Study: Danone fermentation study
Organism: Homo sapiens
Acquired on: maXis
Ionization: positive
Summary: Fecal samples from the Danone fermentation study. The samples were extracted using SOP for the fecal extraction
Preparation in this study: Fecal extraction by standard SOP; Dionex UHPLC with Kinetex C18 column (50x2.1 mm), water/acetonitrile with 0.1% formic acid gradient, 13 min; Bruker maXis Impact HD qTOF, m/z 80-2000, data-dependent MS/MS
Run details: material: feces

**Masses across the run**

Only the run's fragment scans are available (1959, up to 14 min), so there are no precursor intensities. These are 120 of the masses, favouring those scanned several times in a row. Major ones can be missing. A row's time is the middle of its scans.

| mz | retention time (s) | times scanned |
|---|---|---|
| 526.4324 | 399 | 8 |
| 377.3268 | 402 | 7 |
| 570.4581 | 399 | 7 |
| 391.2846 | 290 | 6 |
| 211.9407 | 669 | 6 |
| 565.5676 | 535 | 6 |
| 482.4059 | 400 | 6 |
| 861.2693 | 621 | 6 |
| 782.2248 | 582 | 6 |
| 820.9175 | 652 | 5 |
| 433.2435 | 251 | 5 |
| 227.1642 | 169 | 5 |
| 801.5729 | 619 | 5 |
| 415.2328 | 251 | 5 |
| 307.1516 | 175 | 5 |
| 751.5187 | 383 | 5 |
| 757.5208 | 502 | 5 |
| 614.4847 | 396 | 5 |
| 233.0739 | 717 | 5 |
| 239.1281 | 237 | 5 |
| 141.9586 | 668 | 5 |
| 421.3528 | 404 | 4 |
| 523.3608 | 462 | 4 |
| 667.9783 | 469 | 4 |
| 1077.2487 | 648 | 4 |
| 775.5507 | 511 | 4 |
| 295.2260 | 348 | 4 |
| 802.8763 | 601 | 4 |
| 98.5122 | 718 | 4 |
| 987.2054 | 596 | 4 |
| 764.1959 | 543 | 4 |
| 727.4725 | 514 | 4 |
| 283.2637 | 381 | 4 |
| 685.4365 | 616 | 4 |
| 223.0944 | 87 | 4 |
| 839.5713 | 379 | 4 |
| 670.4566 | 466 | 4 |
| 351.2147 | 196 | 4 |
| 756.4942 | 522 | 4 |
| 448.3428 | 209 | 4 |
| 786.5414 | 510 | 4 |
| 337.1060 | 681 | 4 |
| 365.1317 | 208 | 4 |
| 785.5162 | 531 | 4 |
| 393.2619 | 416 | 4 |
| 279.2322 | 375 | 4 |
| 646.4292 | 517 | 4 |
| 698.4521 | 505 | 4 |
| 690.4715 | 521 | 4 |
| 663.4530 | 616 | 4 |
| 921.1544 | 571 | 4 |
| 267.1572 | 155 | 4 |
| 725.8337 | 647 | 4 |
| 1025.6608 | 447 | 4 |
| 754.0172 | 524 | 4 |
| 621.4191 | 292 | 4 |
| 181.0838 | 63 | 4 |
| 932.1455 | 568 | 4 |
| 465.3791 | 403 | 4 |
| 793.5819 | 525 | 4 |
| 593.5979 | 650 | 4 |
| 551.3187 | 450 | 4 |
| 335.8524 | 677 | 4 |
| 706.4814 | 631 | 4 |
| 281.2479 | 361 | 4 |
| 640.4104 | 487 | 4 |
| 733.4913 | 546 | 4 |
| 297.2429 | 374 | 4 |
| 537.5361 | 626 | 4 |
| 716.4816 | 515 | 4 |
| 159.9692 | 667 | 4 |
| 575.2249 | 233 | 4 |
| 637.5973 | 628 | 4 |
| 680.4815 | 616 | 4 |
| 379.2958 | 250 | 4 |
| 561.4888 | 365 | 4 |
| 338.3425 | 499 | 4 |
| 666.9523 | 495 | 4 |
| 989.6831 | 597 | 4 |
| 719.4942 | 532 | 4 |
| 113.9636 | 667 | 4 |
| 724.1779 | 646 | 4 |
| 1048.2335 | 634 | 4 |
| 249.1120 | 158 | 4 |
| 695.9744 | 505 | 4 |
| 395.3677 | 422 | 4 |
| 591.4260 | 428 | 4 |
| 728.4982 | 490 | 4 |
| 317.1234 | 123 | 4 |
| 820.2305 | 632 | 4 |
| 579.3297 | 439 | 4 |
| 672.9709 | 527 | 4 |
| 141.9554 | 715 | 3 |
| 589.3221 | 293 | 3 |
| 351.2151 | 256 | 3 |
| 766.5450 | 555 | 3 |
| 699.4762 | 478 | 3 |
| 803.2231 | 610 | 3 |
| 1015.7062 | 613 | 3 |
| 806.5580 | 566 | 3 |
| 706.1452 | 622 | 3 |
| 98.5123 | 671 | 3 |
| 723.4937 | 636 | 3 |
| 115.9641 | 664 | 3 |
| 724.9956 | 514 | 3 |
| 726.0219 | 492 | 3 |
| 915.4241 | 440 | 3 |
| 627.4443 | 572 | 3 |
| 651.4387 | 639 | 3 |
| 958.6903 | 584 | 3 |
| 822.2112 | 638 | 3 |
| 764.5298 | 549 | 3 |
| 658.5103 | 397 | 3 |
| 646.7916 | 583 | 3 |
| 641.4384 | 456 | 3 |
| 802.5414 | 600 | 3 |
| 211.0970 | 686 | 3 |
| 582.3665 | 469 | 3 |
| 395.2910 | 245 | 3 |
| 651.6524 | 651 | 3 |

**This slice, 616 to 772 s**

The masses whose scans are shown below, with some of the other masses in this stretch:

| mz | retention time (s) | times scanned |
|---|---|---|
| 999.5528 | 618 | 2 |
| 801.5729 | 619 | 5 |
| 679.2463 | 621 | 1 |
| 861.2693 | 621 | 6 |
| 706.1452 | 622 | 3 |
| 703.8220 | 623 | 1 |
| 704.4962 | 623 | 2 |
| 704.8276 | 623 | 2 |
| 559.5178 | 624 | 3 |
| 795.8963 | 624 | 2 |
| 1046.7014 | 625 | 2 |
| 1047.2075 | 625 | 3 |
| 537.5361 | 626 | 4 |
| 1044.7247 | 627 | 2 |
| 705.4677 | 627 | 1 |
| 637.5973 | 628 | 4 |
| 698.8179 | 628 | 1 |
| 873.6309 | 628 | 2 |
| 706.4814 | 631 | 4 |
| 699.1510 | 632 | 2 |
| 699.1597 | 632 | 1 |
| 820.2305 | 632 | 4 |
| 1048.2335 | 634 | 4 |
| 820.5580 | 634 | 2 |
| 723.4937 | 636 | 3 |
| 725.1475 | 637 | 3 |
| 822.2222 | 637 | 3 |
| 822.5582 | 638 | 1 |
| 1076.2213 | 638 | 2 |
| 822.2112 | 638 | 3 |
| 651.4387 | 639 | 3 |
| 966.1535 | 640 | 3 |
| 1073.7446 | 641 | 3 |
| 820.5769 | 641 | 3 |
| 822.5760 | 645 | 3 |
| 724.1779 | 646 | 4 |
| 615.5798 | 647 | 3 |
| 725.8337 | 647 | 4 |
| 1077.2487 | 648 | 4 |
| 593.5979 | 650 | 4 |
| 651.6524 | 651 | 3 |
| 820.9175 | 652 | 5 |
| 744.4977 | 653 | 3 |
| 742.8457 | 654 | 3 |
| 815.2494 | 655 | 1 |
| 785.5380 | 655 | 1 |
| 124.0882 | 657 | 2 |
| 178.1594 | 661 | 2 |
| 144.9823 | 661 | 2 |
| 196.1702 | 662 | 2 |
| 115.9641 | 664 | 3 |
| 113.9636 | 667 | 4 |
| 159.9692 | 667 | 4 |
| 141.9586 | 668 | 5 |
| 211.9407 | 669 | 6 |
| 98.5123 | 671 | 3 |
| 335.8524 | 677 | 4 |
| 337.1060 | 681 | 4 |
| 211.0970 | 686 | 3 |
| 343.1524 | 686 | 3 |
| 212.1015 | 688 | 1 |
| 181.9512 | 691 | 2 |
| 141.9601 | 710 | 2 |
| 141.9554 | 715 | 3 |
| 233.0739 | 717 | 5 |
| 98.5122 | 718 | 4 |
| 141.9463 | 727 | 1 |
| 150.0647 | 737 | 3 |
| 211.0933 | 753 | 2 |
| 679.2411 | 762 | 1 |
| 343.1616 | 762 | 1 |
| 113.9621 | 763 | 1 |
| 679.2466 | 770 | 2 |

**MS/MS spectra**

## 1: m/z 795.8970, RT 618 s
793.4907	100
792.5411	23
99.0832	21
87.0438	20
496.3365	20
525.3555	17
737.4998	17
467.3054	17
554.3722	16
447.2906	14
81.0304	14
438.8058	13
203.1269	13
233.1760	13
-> Small ions: 87.0438 C4H7O2+.

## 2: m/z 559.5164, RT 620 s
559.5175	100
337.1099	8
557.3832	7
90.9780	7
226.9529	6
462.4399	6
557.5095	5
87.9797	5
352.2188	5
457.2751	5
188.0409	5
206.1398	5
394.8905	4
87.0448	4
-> The ion is C34H68N2NaO2+. This ion alone may not settle the call.

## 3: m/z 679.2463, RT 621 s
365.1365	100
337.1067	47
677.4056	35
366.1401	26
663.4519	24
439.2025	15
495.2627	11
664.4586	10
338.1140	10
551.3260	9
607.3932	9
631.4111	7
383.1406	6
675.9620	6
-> Ion formula probably C35H35N8O5S+. This scan alone may not settle the call. Confidence 0.73.
Ranked candidates for C35H34N8O5S [M+H]+:
  [C-]#[N+]C(=Cc1cc2c(s1)-c1ccc(N(C)CCOC(=O)NCc3ccc(COc4nc(N)nc5nc[nH]c45)cc3)cc1C2(C)C)C(=O)OC: 0.13
  COC(=O)C(C#N)=Cc1cc2c(s1)-c1ccc(N(C)CCOC(=O)NCc3ccc(COc4nc(N)nc5nc[nH]c45)cc3)cc1C2(C)C: 0.08
  other: 0.79

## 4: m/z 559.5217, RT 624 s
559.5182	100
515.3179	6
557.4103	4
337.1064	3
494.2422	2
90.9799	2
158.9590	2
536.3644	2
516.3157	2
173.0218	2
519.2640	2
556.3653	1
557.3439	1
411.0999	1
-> No confident match or formula.

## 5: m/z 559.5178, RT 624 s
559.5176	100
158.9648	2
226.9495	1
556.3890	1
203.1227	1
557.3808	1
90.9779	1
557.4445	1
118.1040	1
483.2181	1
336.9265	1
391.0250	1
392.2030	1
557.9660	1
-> The ion is C34H68N2NaO2+. This ion alone may not settle the call.

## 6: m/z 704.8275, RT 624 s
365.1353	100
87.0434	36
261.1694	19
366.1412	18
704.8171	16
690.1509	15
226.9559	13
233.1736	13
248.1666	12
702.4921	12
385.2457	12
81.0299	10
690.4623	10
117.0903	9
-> Small ions: 87.0434 C4H7O2+.

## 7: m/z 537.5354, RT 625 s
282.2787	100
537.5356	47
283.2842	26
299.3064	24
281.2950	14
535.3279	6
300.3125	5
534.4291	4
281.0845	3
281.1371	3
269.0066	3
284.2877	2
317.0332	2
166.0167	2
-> Tentatively N-[2-(hexadecanoylamino)ethyl]hexadecanamide, CCCCCCCCCCCCCCCC(=O)NCCNC(=O)CCCCCCCCCCCCCCC or a related isomer (C34H68N2O2, [M+H]+). This scan alone may not settle the call. Confidence 0.70.
Assigned peaks:
  281.2950: C18H37N2+
  282.2787: C18H36NO+
  299.3064: C18H39N2O+
  537.5356: C34H69N2O2+ (precursor)

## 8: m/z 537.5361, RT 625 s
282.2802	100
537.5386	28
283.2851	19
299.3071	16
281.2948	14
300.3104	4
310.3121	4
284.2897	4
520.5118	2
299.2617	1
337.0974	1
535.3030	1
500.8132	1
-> Tentatively N-[2-(hexadecanoylamino)ethyl]hexadecanamide, CCCCCCCCCCCCCCCC(=O)NCCNC(=O)CCCCCCCCCCCCCCC or a related isomer (C34H68N2O2, [M+H]+). Confidence 0.68. Likely class: Fatty Acyls.
Assigned peaks:
  281.2948: C18H37N2+
  282.2802: C18H36NO+
  299.3071: C18H39N2O+
  537.5386: C34H69N2O2+ (precursor)

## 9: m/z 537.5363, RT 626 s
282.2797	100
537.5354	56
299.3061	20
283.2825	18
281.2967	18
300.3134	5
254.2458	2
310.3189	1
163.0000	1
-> Tentatively N-[2-(hexadecanoylamino)ethyl]hexadecanamide, CCCCCCCCCCCCCCCC(=O)NCCNC(=O)CCCCCCCCCCCCCCC or a related isomer (C34H68N2O2, [M+H]+). Confidence 0.68.
Assigned peaks:
  281.2967: C18H37N2+
  282.2797: C18H36NO+
  299.3061: C18H39N2O+
  537.5354: C34H69N2O2+ (precursor)

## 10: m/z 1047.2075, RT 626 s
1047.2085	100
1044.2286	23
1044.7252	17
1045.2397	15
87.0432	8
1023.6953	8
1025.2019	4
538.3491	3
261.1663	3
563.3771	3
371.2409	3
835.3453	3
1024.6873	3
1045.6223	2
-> Small ions: 87.0432 C4H7O2+.

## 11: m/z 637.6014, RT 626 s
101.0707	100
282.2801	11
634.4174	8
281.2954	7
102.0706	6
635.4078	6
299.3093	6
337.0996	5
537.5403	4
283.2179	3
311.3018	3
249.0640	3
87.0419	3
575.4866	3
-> Reads as inorganic or metal-containing ion. This scan alone may not settle the call. Confidence 0.72.

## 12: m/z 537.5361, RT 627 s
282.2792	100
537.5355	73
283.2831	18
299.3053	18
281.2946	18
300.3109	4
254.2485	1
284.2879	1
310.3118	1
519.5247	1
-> Tentatively N-[2-(hexadecanoylamino)ethyl]hexadecanamide, CCCCCCCCCCCCCCCC(=O)NCCNC(=O)CCCCCCCCCCCCCCC or a related isomer (C34H68N2O2, [M+H]+). Confidence 0.68.
Assigned peaks:
  281.2946: C18H37N2+
  282.2792: C18H36NO+
  299.3053: C18H39N2O+
  537.5355: C34H69N2O2+ (precursor)

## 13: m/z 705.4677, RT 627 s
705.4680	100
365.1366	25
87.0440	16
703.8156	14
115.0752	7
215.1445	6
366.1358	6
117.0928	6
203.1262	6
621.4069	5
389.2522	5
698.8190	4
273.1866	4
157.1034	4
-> Small ions: 87.0440 C4H7O2+.

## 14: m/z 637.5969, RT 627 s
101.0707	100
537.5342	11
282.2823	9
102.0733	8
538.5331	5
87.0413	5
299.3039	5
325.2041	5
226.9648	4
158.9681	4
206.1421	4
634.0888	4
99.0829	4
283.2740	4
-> Reads as inorganic or metal-containing ion. This scan alone may not settle the call. Confidence 0.70.

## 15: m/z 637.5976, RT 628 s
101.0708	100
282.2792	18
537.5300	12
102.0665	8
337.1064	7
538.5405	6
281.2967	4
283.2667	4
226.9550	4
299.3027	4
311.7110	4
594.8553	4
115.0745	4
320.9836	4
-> Reads as inorganic or metal-containing ion. This scan alone may not settle the call. Confidence 0.76.

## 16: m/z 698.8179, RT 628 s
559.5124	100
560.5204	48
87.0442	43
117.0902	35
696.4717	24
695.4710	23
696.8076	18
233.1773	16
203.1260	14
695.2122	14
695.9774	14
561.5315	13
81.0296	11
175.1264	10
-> Small ions: 87.0442 C4H7O2+.

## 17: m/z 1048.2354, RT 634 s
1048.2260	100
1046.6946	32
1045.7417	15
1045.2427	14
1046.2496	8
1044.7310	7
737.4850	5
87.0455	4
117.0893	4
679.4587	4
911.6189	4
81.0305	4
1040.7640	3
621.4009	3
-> Not annotated.

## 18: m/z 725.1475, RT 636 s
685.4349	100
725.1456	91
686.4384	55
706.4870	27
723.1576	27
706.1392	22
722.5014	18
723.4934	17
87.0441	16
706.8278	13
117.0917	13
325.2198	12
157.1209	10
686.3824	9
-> Small ions: 117.0917 C6H13O2+, 87.0441 C4H7O2+.

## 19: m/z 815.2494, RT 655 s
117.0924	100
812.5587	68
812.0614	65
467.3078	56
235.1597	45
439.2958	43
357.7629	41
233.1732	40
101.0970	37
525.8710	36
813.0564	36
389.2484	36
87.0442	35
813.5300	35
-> Small ions: 87.0442 C4H7O2+.

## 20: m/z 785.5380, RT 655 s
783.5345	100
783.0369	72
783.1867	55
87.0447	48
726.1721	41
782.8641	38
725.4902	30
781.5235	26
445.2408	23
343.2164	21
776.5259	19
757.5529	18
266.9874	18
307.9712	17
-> Small ions: 87.0447 C4H7O2+.

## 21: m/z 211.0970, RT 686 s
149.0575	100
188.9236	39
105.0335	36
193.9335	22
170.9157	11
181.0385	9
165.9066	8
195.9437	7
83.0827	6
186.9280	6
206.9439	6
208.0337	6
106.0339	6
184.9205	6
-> The ion is C11H15O4+. This scan alone may not settle the call. Much of the strong signal is not assigned to this ion.

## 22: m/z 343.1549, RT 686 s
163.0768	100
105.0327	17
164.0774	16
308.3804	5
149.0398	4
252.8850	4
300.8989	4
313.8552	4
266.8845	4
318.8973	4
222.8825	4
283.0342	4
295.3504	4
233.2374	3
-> The ion is C20H23O5+. This scan alone may not settle the call.

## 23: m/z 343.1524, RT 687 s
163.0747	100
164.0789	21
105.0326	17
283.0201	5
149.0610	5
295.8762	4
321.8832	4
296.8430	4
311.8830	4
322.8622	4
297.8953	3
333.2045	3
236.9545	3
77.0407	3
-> Tentatively Di(propylene glycol) dibenzoate, CC(COCC(C)OC(=O)c1ccccc1)OC(=O)c1ccccc1 or a related isomer (C20H22O5, [M+H]+). This scan alone may not settle the call. Confidence 0.68.
Ranked candidates for C20H22O5 [M+H]+:
  Di(propylene glycol) dibenzoate, CC(COCC(C)OC(=O)c1ccccc1)OC(=O)c1ccccc1: 0.42
  2-(2-benzoyloxypropoxy)propyl benzoate, CC(COC(=O)c1ccccc1)OCC(C)OC(=O)c1ccccc1: 0.07
  3-(3-benzoyloxypropoxy)propyl benzoate, O=C(OCCCOCCCOC(=O)c1ccccc1)c1ccccc1: 0.07
  other: 0.44
Assigned peaks:
  105.0326: C7H5O+
  163.0747: C10H11O2+

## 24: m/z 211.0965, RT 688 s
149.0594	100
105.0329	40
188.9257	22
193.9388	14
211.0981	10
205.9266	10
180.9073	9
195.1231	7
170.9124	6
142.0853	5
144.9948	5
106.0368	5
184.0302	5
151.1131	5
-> [M+H]+ of C11H14O4, probably 2-(2-Hydroxyethoxy)ethyl benzoate, O=C(OCCOCCO)c1ccccc1. Confidence 0.74. Likely class: Benzene and substituted derivatives.
Ranked candidates for C11H14O4 [M+H]+:
  2-(2-Hydroxyethoxy)ethyl benzoate, O=C(OCCOCCO)c1ccccc1: 0.74
  other: 0.26
Assigned peaks:
  105.0329: C7H5O+ benzoyl
  149.0594: C9H9O2+ (loss of C2H6O2)
  211.0981: C11H15O4+ (precursor)

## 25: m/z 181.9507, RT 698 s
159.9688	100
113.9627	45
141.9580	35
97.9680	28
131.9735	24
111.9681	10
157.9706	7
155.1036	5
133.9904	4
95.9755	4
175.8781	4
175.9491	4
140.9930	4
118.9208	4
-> Reads as inorganic or metal-containing ion. Confidence 0.80.

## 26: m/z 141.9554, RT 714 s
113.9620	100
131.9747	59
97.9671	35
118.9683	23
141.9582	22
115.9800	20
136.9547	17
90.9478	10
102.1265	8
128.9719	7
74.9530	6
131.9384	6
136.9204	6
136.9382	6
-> Reads as inorganic or metal-containing ion. Confidence 0.80.

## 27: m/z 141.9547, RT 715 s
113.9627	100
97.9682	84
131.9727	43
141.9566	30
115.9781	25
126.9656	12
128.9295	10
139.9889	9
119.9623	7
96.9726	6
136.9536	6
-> Reads as inorganic or metal-containing ion. Confidence 0.80.

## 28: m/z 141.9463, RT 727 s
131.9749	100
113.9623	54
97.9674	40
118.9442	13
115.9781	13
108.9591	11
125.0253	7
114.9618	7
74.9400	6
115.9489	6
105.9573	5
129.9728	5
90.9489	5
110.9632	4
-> Reads as inorganic or metal-containing ion. Confidence 0.80.

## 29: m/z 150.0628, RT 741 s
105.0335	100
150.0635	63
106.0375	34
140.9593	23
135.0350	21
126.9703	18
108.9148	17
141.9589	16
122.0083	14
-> The ion is C9H9O2+. What was isolated is the M+1 isotope of that ion.

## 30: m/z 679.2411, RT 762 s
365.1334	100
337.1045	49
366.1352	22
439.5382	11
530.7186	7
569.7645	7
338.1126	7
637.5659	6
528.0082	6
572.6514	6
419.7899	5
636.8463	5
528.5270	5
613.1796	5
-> Ion formula probably C35H35N8O5S+. This scan alone may not settle the call. Confidence 0.70.
Ranked candidates for C35H34N8O5S [M+H]+:
  [C-]#[N+]C(=Cc1cc2c(s1)-c1ccc(N(C)CCOC(=O)NCc3ccc(COc4nc(N)nc5nc[nH]c45)cc3)cc1C2(C)C)C(=O)OC: 0.20
  COC(=O)C(C#N)=Cc1cc2c(s1)-c1ccc(N(C)CCOC(=O)NCc3ccc(COc4nc(N)nc5nc[nH]c45)cc3)cc1C2(C)C: 0.10
  other: 0.70
Assigned peaks:
  338.1126: C18H16N3O4+
  613.1796: C33H25N8O3S+

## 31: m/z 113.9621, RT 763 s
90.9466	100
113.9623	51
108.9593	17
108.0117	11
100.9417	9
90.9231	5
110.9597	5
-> Reads as inorganic or metal-containing ion. This scan alone may not settle the call. Confidence 0.51.

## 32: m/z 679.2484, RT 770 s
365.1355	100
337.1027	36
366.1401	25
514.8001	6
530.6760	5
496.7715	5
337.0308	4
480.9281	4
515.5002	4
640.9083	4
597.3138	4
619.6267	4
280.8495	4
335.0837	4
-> Ion formula probably C35H35N8O5S+. This scan alone may not settle the call. Confidence 0.72.
Ranked candidates for C35H34N8O5S [M+H]+:
  [C-]#[N+]C(=Cc1cc2c(s1)-c1ccc(N(C)CCOC(=O)NCc3ccc(COc4nc(N)nc5nc[nH]c45)cc3)cc1C2(C)C)C(=O)OC: 0.13
  COC(=O)C(C#N)=Cc1cc2c(s1)-c1ccc(N(C)CCOC(=O)NCc3ccc(COc4nc(N)nc5nc[nH]c45)cc3)cc1C2(C)C: 0.05
  other: 0.82

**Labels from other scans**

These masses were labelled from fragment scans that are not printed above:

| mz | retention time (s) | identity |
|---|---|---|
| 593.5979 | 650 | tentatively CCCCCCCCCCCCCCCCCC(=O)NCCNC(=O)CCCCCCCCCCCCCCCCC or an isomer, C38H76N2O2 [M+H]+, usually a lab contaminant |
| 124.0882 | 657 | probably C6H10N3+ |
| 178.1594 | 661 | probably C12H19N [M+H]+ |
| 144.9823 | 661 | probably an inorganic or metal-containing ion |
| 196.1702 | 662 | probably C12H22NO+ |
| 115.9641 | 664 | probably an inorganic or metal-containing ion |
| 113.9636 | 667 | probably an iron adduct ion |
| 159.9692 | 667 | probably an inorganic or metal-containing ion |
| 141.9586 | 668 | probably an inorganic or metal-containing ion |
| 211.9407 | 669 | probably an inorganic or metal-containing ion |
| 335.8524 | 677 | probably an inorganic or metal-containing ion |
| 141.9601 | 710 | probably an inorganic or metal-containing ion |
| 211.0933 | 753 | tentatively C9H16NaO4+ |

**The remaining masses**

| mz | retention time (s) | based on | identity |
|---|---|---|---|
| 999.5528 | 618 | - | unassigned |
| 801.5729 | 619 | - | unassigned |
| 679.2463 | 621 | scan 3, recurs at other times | tentatively C35H35N8O5S+ (perhaps background, or a peak's tail) |
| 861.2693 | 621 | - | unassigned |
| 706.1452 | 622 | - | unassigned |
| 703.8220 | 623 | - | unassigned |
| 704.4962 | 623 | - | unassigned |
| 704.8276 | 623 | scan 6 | unassigned |
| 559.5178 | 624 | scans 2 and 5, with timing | probably [M+Na]+ of the molecule that gives 537.5361 (tentatively N-[2-(hexadecanoylamino)ethyl]hexadecanamide or an isomer), usually a lab contaminant |
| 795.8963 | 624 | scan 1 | unassigned |
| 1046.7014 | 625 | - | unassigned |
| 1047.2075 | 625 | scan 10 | unassigned |
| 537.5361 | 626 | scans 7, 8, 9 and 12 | tentatively N-[2-(hexadecanoylamino)ethyl]hexadecanamide or an isomer, C34H68N2O2 [M+H]+, usually a lab contaminant |
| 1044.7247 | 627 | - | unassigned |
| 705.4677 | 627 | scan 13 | unassigned |
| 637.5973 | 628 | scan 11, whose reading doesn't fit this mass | unassigned |
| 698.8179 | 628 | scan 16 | unassigned |
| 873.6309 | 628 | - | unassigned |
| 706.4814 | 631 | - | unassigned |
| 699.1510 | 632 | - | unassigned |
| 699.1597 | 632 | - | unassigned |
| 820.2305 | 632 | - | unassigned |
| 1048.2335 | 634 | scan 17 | unassigned |
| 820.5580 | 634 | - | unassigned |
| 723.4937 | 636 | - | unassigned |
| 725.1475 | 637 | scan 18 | unassigned |
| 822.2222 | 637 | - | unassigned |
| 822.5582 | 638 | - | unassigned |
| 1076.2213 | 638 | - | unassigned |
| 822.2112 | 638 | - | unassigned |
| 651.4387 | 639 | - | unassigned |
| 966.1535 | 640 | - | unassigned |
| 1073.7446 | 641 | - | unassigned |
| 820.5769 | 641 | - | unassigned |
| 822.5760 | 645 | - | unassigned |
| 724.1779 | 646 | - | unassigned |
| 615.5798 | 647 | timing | probably [M+Na]+ of the molecule that gives 593.5979 (C38H76N2O2), usually a lab contaminant |
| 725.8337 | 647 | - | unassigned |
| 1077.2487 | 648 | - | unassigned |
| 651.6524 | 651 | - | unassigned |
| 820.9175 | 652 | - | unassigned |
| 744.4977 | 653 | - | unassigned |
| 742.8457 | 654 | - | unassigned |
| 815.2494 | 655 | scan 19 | unassigned |
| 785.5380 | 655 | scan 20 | unassigned |
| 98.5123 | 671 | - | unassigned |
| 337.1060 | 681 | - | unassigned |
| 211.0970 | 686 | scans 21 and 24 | likely 2-(2-Hydroxyethoxy)ethyl benzoate, C11H14O4 [M+H]+, usually a lab contaminant |
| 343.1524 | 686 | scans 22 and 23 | tentatively Di(propylene glycol) dibenzoate or an isomer, C20H22O5 [M+H]+, usually a lab contaminant |
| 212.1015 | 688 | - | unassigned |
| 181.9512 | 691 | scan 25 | probably an inorganic or metal-containing ion |
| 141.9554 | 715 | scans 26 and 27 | probably an inorganic or metal-containing ion |
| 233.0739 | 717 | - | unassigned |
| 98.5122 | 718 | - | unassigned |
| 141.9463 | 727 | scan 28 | probably an inorganic or metal-containing ion |
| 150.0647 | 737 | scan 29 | perhaps an isotope peak of C9H9O2+ |
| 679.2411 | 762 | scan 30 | tentatively C35H35N8O5S+ |
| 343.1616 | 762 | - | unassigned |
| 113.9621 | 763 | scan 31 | probably an inorganic or metal-containing ion |
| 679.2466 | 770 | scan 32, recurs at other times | tentatively C35H35N8O5S+ (perhaps background, or a peak's tail) |

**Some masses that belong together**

- At 626 s, 2 masses probably come from one molecule, tentatively N-[2-(hexadecanoylamino)ethyl]hexadecanamide or an isomer (C34H68N2O2), usually a lab contaminant: 537.5361 [M+H]+ and 559.5178 [M+Na]+.
- At 650 s, 2 masses probably come from one molecule, tentatively CCCCCCCCCCCCCCCCCC(=O)NCCNC(=O)CCCCCCCCCCCCCCCCC or an isomer (C38H76N2O2), usually a lab contaminant: 593.5979 [M+H]+ and 615.5798 [M+Na]+.